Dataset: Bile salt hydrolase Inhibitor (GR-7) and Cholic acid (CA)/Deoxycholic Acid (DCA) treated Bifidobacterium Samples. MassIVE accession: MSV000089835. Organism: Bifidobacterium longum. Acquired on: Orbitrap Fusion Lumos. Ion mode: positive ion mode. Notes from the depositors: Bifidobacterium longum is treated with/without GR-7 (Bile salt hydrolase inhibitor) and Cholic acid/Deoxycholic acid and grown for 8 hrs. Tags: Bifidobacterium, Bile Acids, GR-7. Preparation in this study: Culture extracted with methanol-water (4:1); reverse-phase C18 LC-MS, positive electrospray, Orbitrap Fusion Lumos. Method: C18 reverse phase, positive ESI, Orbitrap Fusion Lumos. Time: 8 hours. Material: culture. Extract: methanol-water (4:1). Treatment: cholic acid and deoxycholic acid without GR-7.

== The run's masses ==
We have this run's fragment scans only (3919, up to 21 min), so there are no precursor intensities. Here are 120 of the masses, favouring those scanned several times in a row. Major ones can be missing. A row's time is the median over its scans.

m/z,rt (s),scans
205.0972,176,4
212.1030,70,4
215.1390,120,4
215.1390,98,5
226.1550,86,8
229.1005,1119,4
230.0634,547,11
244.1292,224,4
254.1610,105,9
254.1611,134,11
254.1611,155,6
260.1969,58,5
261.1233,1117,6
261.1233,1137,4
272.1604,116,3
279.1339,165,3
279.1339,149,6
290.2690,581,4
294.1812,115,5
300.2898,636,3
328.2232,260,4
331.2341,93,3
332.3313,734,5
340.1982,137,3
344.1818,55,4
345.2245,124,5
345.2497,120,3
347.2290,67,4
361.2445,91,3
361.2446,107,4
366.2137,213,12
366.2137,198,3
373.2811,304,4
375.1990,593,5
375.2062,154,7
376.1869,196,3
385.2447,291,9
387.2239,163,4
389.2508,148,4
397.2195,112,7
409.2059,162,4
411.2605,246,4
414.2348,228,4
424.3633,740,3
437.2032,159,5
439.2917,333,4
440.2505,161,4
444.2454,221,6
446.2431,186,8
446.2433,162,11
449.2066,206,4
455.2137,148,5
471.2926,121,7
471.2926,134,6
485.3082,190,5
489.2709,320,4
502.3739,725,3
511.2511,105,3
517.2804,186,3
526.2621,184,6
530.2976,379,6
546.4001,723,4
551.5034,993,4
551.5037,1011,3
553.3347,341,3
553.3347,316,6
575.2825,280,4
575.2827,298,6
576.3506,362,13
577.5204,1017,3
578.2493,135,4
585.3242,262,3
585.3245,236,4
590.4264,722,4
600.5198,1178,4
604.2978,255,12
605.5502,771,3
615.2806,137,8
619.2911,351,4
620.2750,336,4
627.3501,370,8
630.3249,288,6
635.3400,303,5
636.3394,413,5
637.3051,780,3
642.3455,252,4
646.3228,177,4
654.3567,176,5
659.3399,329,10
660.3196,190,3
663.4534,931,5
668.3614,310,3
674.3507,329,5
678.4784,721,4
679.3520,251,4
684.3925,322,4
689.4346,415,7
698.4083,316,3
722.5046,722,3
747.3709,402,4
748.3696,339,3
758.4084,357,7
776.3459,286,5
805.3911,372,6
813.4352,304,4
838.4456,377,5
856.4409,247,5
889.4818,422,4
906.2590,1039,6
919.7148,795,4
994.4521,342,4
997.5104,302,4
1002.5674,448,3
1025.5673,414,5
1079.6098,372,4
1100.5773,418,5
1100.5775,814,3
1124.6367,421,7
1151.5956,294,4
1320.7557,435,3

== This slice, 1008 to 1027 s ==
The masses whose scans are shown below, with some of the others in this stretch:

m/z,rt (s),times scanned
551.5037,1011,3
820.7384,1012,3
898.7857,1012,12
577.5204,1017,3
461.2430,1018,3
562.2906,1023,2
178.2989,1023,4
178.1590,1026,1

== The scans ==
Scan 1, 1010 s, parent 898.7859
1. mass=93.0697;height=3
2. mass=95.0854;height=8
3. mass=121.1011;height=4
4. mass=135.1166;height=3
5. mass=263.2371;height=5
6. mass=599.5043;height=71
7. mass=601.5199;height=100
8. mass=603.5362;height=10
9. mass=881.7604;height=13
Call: Lipid: TG 54:5 (C57H100O6, [M+NH4]+).
Assigned peaks:
95.0854 C7H11+
263.2371 C18H31O+
599.5043 C39H67O4+
601.5199 C39H69O4+
881.7604 C57H101O6+

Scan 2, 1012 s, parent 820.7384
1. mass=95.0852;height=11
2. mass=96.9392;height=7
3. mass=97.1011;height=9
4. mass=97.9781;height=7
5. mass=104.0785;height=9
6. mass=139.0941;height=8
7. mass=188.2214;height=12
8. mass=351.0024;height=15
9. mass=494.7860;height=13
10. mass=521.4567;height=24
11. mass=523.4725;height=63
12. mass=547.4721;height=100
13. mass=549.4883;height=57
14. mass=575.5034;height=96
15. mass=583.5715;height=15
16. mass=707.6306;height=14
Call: triacylglycerol; TG 48:2; C51H94O6; [M+NH4]+.
Assigned peaks:
95.0852 C7H11+
97.1011 C7H13+
521.4567 C33H61O4+
523.4725 C33H63O4+
547.4721 C35H63O4+
549.4883 C35H65O4+
575.5034 C37H67O4+

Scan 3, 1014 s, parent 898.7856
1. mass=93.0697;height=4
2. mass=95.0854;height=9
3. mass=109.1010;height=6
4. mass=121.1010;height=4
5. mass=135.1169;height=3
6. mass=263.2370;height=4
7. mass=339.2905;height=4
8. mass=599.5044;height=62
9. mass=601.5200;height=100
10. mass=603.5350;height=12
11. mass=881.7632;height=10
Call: [M+NH4]+ of TG 54:5, C57H100O6 (rule-based lipid annotation).
Assigned peaks:
95.0854 C7H11+
109.1010 C8H13+
599.5044 C39H67O4+
601.5200 C39H69O4+
603.5350 C39H71O4+

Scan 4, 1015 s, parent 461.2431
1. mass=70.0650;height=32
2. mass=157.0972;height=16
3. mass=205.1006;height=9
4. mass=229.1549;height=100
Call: The ion is C20H37N4O6S+. (p = 1.00). Class: Carboxylic acids and derivatives.
Assigned peaks:
70.0650 C4H8N+
157.0972 C7H13N2O2+
229.1549 C11H21N2O3+

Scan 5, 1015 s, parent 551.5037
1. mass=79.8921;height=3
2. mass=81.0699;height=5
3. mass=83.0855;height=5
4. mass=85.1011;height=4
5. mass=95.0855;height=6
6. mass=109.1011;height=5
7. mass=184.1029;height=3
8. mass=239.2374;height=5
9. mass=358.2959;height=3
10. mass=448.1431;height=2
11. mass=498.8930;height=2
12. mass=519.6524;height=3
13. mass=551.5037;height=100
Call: The ion is C35H67O4+. (p = 0.94).
Assigned peaks:
81.0699 C6H9+
83.0855 C6H11+
85.1011 C6H13+
95.0855 C7H11+
109.1011 C8H13+
239.2374 C16H31O+
551.5037 precursor

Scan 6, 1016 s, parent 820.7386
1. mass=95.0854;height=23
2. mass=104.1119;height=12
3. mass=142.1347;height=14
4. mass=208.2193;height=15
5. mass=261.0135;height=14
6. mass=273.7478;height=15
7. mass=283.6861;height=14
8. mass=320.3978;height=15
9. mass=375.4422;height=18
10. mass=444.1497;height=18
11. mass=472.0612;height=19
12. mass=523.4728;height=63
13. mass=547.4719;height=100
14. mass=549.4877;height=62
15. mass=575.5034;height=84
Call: Lipid: TG 48:2 (C51H94O6, [M+NH4]+). Sum composition; the individual chains are not resolved.
Assigned peaks:
95.0854 C7H11+
523.4728 C33H63O4+
547.4719 C35H63O4+
549.4877 C35H65O4+
575.5034 C37H67O4+

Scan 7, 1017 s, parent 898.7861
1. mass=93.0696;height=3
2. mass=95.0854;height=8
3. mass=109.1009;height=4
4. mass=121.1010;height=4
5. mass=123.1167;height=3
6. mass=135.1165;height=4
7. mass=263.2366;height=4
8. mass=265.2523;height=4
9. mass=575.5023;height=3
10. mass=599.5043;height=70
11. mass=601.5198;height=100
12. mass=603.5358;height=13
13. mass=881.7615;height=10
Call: [M+NH4]+ of TG 54:5, C57H100O6 (rule-based lipid annotation).
Assigned peaks:
95.0854 C7H11+
109.1009 C8H13+
121.1010 C9H13+
263.2366 C18H31O+
599.5043 C39H67O4+
601.5198 C39H69O4+
603.5358 C39H71O4+

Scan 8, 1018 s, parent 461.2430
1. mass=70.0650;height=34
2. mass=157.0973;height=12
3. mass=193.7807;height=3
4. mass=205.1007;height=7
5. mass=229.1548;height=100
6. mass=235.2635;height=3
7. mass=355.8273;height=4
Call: Likely formula C20H36N4O6S ([M+H]+, ion C20H37N4O6S+). (p = 0.99). Class: Carboxylic acids and derivatives.
Assigned peaks:
70.0650 C4H8N+
157.0973 C7H13N2O2+
229.1548 C11H21N2O3+
Chance of each structure for C20H36N4O6S [M+H]+:
CSCCC(NC(=O)C(N)C(C)O)C(=O)N1CCCC1C(=O)NC(CC(C)C)C(=O)O (in silico): 0.06
CCC(C)C(NC(=O)C1CCCN1C(=O)C(CCSC)NC(=O)C(N)C(C)O)C(=O)O (in silico): 0.05
none of these: 0.89

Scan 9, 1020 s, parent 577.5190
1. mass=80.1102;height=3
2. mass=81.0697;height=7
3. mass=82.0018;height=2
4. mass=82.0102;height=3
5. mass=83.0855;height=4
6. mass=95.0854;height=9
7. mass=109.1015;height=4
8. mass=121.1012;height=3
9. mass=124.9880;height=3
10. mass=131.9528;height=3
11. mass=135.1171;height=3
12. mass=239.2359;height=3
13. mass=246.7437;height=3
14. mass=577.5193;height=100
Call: The ion is C37H69O4+. (p = 0.99).
Assigned peaks:
81.0697 C6H9+
83.0855 C6H11+
95.0854 C7H11+
109.1015 C8H13+
121.1012 C9H13+
135.1171 C10H15+
239.2359 C16H31O+
577.5193 precursor

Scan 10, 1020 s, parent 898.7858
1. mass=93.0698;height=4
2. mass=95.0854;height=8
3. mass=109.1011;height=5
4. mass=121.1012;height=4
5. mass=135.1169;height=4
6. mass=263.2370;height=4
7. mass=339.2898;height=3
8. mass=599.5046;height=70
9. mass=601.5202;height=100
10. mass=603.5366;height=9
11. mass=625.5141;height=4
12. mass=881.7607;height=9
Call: triacylglycerol; TG 54:5; C57H100O6; [M+NH4]+.
Assigned peaks:
93.0698 C7H9+
95.0854 C7H11+
109.1011 C8H13+
121.1012 C9H13+
599.5046 C39H67O4+
601.5202 C39H69O4+
881.7607 C57H101O6+

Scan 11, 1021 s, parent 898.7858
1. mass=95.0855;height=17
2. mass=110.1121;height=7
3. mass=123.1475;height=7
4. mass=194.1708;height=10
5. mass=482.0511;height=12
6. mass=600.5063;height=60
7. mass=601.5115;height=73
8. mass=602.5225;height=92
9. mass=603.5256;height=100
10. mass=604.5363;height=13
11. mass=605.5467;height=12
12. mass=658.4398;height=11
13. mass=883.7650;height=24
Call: The ion is C57H104NO6+.

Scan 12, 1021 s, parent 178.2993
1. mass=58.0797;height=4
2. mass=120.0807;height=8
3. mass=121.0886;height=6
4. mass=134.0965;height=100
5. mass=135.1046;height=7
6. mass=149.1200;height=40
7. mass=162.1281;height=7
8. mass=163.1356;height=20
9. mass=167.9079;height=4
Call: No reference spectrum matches. No formula scored well.

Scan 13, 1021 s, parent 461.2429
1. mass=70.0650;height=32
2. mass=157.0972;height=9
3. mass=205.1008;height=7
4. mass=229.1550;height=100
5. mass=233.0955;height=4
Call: The ion is C20H37N4O6S+. (p = 1.00).
Assigned peaks:
70.0650 C4H8N+
157.0972 C7H13N2O2+
229.1550 C11H21N2O3+

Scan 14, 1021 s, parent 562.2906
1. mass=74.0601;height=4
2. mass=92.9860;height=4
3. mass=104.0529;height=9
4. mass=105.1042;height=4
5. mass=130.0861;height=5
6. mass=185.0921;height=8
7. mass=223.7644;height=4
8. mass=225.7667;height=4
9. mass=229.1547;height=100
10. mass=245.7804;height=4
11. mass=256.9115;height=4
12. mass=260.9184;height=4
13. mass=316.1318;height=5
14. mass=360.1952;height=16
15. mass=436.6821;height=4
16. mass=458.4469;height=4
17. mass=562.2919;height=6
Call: Likely formula C24H43N5O8S ([M+H]+, ion C24H44N5O8S+). A better scan would help confirm this. (p = 0.85).
Assigned peaks:
74.0601 C3H8NO+
104.0529 C4H10NS+
130.0861 C6H12NO2+
185.0921 C8H13N2O3+
229.1547 C11H21N2O3+
316.1318 C13H22N3O4S+
360.1952 C16H30N3O4S+
562.2919 precursor

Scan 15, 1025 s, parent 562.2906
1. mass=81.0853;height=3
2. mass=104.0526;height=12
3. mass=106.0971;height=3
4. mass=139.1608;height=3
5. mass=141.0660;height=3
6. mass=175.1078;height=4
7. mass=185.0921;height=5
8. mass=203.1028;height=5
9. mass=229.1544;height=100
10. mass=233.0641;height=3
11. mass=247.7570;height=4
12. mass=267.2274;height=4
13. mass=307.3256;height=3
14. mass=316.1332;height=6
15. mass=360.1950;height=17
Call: Likely formula C24H43N5O8S ([M+H]+, ion C24H44N5O8S+). (p = 0.88).
Assigned peaks:
104.0526 C4H10NS+
185.0921 C8H13N2O3+
203.1028 C8H15N2O4+
229.1544 C11H21N2O3+
360.1950 C16H30N3O4S+

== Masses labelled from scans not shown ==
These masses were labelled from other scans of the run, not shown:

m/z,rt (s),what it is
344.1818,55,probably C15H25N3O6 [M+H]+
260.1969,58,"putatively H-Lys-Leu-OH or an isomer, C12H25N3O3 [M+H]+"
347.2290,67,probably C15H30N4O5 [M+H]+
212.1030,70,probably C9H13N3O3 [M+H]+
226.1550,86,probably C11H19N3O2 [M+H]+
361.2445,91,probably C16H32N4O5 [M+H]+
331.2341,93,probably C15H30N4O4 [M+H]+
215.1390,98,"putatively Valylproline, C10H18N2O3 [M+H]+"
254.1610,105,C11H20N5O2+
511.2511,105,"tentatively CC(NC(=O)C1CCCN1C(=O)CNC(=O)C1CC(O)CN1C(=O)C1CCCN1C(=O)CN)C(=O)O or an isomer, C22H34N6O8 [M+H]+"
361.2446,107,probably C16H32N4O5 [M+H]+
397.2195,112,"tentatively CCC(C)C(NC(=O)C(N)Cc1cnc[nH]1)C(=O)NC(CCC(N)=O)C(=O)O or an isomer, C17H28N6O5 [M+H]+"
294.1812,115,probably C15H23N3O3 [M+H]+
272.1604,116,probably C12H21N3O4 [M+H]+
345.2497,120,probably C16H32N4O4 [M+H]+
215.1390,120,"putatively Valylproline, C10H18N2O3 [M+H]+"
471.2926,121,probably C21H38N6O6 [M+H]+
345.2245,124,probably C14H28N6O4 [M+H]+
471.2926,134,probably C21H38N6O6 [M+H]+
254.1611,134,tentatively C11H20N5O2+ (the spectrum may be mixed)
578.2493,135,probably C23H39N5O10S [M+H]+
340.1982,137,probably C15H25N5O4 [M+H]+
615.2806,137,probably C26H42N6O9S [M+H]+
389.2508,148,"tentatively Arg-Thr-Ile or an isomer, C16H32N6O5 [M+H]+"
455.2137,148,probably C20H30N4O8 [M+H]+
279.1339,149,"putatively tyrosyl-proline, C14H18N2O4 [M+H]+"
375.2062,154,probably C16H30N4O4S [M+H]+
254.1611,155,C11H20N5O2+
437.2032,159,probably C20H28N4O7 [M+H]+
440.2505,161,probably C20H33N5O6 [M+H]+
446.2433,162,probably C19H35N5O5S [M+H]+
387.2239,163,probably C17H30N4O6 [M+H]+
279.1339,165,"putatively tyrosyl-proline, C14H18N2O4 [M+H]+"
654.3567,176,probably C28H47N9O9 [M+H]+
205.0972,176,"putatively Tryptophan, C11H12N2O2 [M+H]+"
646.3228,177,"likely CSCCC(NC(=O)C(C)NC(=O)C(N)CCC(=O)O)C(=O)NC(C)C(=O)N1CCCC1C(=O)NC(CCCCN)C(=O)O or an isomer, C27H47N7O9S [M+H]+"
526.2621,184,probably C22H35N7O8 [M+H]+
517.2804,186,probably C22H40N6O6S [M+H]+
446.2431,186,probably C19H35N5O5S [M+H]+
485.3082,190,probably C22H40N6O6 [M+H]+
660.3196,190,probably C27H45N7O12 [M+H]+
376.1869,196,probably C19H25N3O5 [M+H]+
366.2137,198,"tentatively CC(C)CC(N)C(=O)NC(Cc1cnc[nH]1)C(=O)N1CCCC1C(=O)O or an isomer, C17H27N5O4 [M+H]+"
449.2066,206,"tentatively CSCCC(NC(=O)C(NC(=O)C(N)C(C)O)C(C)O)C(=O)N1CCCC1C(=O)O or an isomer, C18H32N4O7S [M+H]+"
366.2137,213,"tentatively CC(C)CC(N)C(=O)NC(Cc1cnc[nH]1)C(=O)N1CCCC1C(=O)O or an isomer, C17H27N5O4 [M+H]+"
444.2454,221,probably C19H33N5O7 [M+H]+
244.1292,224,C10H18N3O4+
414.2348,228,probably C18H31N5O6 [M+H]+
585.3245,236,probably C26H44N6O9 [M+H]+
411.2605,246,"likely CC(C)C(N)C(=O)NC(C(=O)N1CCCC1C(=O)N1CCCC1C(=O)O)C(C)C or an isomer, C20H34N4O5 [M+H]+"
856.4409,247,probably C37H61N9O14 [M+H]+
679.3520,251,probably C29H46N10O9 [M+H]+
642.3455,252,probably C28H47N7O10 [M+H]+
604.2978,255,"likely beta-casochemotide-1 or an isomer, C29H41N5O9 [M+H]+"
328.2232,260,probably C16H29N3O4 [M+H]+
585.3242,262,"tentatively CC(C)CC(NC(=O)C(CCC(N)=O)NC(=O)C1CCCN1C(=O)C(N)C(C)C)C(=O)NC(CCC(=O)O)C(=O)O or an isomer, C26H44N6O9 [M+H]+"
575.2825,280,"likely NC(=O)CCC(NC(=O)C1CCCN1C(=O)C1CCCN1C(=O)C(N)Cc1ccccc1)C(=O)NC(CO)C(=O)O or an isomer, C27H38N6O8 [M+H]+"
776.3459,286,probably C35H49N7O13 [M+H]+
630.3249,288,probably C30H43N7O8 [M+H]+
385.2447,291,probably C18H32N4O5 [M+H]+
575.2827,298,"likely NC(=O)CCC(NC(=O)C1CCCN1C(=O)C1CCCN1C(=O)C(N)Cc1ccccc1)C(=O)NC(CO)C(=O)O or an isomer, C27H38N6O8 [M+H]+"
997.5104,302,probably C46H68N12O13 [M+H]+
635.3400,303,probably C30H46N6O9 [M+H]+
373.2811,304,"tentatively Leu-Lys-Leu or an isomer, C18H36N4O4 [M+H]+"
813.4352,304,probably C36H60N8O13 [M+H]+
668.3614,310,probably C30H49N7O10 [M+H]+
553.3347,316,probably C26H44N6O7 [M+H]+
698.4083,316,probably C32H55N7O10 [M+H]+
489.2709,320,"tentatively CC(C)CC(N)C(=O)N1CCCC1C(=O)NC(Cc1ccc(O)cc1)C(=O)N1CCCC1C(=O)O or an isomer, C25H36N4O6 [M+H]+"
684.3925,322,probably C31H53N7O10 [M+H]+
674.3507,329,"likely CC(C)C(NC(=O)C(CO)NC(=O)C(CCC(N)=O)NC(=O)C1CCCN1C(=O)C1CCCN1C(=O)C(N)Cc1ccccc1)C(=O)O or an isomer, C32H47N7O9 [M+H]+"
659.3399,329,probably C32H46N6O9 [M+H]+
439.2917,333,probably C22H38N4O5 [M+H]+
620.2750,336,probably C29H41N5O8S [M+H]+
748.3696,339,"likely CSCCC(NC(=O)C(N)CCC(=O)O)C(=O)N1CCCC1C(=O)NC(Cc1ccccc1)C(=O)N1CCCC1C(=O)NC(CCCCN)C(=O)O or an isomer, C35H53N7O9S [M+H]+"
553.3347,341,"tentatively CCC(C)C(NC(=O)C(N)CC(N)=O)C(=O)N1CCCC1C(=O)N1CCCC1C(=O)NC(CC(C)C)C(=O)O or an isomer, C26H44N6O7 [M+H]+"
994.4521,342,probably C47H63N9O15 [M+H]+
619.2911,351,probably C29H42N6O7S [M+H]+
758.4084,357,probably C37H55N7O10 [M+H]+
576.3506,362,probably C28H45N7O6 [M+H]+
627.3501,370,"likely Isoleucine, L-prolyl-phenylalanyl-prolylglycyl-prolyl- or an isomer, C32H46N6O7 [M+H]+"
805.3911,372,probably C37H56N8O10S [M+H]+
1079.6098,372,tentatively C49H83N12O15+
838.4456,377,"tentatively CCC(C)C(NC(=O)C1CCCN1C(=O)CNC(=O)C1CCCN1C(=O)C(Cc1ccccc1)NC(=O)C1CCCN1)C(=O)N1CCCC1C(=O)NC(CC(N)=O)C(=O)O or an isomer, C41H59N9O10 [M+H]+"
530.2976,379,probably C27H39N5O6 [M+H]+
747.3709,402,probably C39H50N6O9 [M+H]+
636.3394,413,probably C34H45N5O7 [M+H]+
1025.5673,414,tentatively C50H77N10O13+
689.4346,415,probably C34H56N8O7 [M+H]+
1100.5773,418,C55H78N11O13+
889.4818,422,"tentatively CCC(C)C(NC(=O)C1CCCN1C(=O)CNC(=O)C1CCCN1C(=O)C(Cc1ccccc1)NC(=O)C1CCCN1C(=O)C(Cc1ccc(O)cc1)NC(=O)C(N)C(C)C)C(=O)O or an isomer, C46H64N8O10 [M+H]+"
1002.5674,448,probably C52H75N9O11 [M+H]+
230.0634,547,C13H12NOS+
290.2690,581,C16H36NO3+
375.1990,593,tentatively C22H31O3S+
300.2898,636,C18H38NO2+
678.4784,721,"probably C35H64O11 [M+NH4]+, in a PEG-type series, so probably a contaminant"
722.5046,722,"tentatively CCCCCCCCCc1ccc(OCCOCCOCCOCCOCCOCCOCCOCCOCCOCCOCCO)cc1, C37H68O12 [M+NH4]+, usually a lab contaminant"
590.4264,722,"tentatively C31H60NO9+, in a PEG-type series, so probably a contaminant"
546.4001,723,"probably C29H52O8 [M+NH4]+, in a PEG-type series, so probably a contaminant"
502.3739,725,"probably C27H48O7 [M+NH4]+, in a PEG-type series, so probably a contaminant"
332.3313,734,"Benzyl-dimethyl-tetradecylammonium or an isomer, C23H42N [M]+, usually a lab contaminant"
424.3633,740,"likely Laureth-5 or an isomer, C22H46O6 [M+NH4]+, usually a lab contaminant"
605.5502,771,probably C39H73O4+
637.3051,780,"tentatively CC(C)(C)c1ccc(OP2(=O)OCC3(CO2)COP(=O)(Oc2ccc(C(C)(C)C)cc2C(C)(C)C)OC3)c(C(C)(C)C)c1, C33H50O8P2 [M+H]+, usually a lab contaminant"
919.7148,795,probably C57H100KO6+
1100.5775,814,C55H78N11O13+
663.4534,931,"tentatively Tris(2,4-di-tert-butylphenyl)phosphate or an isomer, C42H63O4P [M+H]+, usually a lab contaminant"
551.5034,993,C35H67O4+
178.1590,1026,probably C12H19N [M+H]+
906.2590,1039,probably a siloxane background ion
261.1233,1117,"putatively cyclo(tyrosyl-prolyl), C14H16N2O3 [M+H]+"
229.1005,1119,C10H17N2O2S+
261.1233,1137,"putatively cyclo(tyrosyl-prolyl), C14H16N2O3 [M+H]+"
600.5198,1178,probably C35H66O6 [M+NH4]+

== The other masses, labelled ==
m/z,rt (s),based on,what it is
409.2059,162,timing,probably [M+Na]+ of the molecule that gives 387.2239 (C17H30N4O6)
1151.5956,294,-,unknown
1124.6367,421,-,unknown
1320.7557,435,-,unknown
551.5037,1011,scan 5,C35H67O4+
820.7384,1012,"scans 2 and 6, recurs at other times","TG 48:2, C51H94O6 [M+NH4]+ (perhaps background, or a peak's tail)"
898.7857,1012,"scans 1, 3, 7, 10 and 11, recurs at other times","TG 54:5, C57H100O6 [M+NH4]+ (perhaps background, or a peak's tail)"
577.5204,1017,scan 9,C37H69O4+
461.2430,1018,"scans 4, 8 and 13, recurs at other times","probably C20H36N4O6S [M+H]+ (perhaps background, or a peak's tail)"
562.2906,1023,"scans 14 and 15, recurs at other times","probably C24H43N5O8S [M+H]+ (perhaps background, or a peak's tail)"
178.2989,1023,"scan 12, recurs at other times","unknown (perhaps background, or a peak's tail)"

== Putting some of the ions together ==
- At 163 s, 2 masses probably come from one molecule, C17H30N4O6: 387.2239 [M+H]+ and 409.2059 [M+Na]+.